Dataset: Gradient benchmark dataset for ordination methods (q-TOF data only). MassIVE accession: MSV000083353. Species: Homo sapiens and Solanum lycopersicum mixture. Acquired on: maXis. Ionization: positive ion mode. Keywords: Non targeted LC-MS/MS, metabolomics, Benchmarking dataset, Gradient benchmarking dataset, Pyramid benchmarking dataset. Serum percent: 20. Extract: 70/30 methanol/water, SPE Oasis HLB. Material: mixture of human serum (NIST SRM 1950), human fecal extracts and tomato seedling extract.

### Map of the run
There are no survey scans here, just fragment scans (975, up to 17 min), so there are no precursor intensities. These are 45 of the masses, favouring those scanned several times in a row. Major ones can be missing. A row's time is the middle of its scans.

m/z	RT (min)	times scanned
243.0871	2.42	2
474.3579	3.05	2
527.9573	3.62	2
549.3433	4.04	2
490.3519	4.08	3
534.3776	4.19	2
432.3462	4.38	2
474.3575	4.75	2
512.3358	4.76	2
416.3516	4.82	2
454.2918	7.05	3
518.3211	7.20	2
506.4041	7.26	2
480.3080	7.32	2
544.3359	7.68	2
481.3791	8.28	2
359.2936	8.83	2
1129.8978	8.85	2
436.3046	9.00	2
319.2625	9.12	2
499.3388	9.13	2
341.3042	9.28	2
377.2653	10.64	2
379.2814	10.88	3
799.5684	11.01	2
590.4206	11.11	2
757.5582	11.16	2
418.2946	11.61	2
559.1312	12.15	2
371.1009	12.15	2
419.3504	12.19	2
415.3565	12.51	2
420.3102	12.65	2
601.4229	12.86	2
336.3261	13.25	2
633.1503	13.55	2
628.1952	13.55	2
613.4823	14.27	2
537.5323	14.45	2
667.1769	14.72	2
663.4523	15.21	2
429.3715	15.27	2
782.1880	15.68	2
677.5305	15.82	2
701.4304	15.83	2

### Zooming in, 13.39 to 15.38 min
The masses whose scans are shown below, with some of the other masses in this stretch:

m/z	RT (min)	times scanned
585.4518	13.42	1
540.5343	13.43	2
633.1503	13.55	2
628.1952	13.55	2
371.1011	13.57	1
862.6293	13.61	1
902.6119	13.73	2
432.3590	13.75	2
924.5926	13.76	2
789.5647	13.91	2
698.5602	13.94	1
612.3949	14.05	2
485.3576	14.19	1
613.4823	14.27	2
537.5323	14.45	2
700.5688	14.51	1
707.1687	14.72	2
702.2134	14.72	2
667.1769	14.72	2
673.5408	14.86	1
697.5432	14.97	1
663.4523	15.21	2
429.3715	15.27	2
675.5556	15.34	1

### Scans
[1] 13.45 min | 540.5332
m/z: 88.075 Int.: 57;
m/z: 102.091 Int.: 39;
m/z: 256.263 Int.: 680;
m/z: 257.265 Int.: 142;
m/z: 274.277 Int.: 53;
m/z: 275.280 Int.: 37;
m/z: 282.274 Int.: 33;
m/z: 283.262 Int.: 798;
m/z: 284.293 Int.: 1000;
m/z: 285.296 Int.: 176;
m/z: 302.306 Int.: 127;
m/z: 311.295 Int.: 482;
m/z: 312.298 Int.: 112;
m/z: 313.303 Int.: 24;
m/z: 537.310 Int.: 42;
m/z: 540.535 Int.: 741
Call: The ion is C34H70NO3+.
Peak formulas, by exact mass: 88.075 C4H10NO+; 256.263 C16H34NO+; 283.262 C18H35O2+; 284.293 C18H38NO+; 302.306 C18H40NO2+; 311.295 C20H39O2+; 540.535 C34H70NO3+ (precursor)

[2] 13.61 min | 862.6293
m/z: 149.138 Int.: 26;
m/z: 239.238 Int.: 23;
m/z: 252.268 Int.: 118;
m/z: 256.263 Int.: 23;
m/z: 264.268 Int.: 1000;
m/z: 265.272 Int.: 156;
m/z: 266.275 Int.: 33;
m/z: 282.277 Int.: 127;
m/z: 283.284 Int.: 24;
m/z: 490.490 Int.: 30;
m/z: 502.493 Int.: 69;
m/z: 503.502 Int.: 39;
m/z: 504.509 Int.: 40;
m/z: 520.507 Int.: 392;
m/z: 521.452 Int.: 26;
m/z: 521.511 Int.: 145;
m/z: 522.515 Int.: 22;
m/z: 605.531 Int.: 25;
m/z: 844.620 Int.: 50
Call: Ion C46H88NO13+, likely [M+H]+ of C46H87NO13; structure open. Likely class: Sphingolipids.
Peak formulas, by exact mass: 252.268 C17H34N+; 264.268 C18H34N+; 282.277 C18H36NO+; 520.507 C34H66NO2+

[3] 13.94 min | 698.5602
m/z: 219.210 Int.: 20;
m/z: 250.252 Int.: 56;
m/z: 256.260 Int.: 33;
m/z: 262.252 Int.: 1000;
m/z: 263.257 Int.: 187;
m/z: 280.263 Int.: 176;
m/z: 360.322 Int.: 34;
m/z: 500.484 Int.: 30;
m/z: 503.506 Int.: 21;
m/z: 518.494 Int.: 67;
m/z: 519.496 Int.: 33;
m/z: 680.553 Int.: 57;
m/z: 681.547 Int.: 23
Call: Ion C40H76NO8+, likely [M+H]+ of C40H75NO8; structure open.
Peak formulas, by exact mass: 250.252 C17H32N+; 262.252 C18H32N+; 280.263 C18H34NO+; 518.494 C34H64NO2+ (loss of C6H12O6)

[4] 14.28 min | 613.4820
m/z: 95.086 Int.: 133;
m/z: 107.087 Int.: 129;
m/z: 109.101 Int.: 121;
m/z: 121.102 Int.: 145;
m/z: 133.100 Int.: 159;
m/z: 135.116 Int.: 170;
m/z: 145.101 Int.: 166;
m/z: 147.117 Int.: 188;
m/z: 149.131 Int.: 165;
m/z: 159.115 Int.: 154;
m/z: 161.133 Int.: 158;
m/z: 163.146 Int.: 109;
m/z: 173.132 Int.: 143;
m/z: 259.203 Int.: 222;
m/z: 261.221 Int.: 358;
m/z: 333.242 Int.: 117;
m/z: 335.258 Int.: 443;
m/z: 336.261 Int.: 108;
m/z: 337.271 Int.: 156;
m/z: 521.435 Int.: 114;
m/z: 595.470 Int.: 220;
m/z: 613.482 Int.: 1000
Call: Ion C39H65O5+, likely [M+H]+ of C39H64O5; structure open. Likely class: Glycerolipids.
Peak formulas, by exact mass: 95.086 C7H11+; 109.101 C8H13+; 133.100 C10H13+; 135.116 C10H15+; 145.101 C11H13+; 147.117 C11H15+; 159.115 C12H15+; 161.133 C12H17+; 173.132 C13H17+; 261.221 C18H29O+; 333.242 C21H33O3+; 335.258 C21H35O3+; 337.271 C21H37O3+; 521.435 C36H57O2+ (loss of C3H8O3); 595.470 C39H63O4+ (loss of H2O); 613.482 C39H65O5+ (precursor)

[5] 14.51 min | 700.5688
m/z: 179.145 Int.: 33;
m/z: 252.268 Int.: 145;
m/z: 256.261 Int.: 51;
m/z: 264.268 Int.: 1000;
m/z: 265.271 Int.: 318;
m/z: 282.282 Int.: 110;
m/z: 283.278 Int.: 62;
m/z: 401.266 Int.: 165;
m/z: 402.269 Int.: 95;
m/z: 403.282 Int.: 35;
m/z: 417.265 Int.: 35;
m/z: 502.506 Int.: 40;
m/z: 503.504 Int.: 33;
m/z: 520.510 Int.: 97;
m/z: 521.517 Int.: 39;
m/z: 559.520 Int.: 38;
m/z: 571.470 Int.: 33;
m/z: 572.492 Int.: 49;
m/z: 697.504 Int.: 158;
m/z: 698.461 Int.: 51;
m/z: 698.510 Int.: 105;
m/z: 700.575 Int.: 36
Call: Level 3: HexCer 18:1;O2/16:0 | C40H77NO8 | [M+H]+.
Peak formulas, by exact mass: 252.268 C17H34N+; 264.268 C18H34N+; 520.510 C34H66NO2+ (loss of C6H12O6); 700.575 C40H78NO8+ (precursor)

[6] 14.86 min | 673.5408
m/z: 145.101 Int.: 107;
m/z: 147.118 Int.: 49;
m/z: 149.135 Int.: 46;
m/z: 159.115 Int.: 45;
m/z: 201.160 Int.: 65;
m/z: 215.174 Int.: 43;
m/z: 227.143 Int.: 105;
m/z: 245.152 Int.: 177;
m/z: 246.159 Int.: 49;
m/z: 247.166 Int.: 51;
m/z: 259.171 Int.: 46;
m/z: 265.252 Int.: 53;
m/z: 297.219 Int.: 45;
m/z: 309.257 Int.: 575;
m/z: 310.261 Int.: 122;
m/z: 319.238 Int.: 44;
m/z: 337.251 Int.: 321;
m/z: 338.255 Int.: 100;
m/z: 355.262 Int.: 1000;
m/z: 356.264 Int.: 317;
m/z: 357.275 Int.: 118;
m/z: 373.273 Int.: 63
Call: Ion C42H73O6+, likely [M+H]+ of C42H72O6; structure open.
Peak formulas, by exact mass: 145.101 C11H13+; 227.143 C16H19O+; 245.152 C16H21O2+; 265.252 C18H33O+; 309.257 C23H33+; 337.251 C24H33O+; 355.262 C24H35O2+; 373.273 C24H37O3+
Candidates for C42H72O6 [M+H]+, with the chance of each: CCCCCCC(O)CCCCCCCCCCC(=O)OC1CCC2(C)C(CCC3C2CC(=O)C2(C)C(C(C)CCC(=O)O)CCC32)C1 (in silico) 0.09; CCCCCCCCC=CCCCCCCCC(=O)OC1CCC2(C)C(C1)CC(O)C1C2CC(O)C2(C)C(C(C)CCC(=O)O)CCC12 0.07; none of these 0.84

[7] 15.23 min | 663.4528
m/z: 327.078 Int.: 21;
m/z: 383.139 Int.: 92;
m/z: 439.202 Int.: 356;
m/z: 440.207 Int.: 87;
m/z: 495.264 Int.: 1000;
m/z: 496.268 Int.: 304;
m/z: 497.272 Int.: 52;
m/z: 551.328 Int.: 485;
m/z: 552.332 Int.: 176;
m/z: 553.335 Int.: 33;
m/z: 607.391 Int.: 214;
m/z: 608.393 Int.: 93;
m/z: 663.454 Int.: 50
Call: C42H63O4P, seen as [M+H]+. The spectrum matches Tris(2,4-di-tert-butylphenyl)phosphate, CC(C)(C)c1ccc(OP(=O)(Oc2ccc(C(C)(C)C)cc2C(C)(C)C)Oc2ccc(C(C)(C)C)cc2C(C)(C)C)c(C(C)(C)C)c1 (MSI level 2). No standard was run, so an isomer is possible.
Peak formulas, by exact mass: 383.139 C22H24O4P+; 439.202 C26H32O4P+; 495.264 C30H40O4P+ (loss of C12H24); 551.328 C34H48O4P+ (loss of C8H16); 607.391 C38H56O4P+ (loss of C4H8); 663.454 C42H64O4P+ (precursor)

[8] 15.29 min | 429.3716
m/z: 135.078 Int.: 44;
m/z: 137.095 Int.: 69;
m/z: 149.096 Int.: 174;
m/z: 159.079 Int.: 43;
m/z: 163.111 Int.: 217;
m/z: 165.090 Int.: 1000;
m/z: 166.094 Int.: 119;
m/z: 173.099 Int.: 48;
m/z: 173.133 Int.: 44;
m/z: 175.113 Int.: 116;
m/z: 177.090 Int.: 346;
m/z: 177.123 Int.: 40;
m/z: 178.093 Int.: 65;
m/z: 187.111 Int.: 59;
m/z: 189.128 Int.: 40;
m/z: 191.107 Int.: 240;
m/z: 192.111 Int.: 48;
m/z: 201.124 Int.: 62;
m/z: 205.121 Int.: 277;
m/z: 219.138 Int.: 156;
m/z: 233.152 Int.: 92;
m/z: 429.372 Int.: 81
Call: The ion is C29H49O2+.
Peak formulas, by exact mass: 149.096 C10H13O+; 159.079 C11H11O+; 163.111 C11H15O+; 165.090 C10H13O2+; 177.090 C11H13O2+; 187.111 C13H15O+; 191.107 C12H15O2+; 205.121 C13H17O2+; 219.138 C14H19O2+; 233.152 C15H21O2+ (loss of C14H28); 429.372 C29H49O2+ (precursor)
Candidates for C29H48O2 [M+H]+, with the chance of each: Cc1c(C)c2c(c(C)c1O)CCC(C)(C=CCC(C)CCCC(C)CCCC(C)C)O2 0.26; none of these 0.74

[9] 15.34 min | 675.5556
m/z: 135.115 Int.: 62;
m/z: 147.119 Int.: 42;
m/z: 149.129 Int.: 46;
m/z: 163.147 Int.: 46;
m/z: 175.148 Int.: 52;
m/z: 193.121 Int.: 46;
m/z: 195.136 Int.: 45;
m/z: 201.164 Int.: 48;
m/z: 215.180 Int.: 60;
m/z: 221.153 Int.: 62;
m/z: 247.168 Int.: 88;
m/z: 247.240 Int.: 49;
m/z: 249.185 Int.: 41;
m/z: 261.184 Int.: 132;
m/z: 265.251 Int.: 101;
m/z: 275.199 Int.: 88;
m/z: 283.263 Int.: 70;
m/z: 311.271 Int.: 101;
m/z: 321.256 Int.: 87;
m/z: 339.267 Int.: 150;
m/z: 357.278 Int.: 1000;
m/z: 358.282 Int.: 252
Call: The ion is C42H75O6+.
Peak formulas, by exact mass: 175.148 C13H19+; 193.121 C12H17O2+; 201.164 C15H21+; 215.180 C16H23+; 221.153 C14H21O2+; 247.168 C16H23O2+; 247.240 C18H31+; 249.185 C16H25O2+; 261.184 C17H25O2+; 265.251 C18H33O+; 275.199 C18H27O2+; 283.263 C18H35O2+; 311.271 C23H35+; 321.256 C24H33+; 339.267 C24H35O+; 357.278 C24H37O2+

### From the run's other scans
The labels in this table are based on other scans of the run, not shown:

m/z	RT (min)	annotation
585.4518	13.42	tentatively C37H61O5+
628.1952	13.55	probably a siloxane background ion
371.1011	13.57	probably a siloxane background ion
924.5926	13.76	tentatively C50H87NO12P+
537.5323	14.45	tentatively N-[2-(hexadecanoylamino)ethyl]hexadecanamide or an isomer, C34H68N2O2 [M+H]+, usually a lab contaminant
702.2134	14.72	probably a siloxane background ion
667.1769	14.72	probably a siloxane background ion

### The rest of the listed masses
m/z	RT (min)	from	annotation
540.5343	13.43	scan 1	C34H70NO3+
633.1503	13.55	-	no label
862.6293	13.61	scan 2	probably C46H87NO13 [M+H]+
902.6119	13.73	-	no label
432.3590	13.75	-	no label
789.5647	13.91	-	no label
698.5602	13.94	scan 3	probably C40H75NO8 [M+H]+
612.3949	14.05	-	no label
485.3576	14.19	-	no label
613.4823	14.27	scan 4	probably C39H64O5 [M+H]+
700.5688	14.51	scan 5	HexCer 18:1;O2/16:0, C40H77NO8 [M+H]+
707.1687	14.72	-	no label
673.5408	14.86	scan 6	probably C42H72O6 [M+H]+
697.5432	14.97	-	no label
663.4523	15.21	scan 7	putatively Tris(2,4-di-tert-butylphenyl)phosphate, C42H63O4P [M+H]+, usually a lab contaminant
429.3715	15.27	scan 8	C29H49O2+
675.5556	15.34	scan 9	C42H75O6+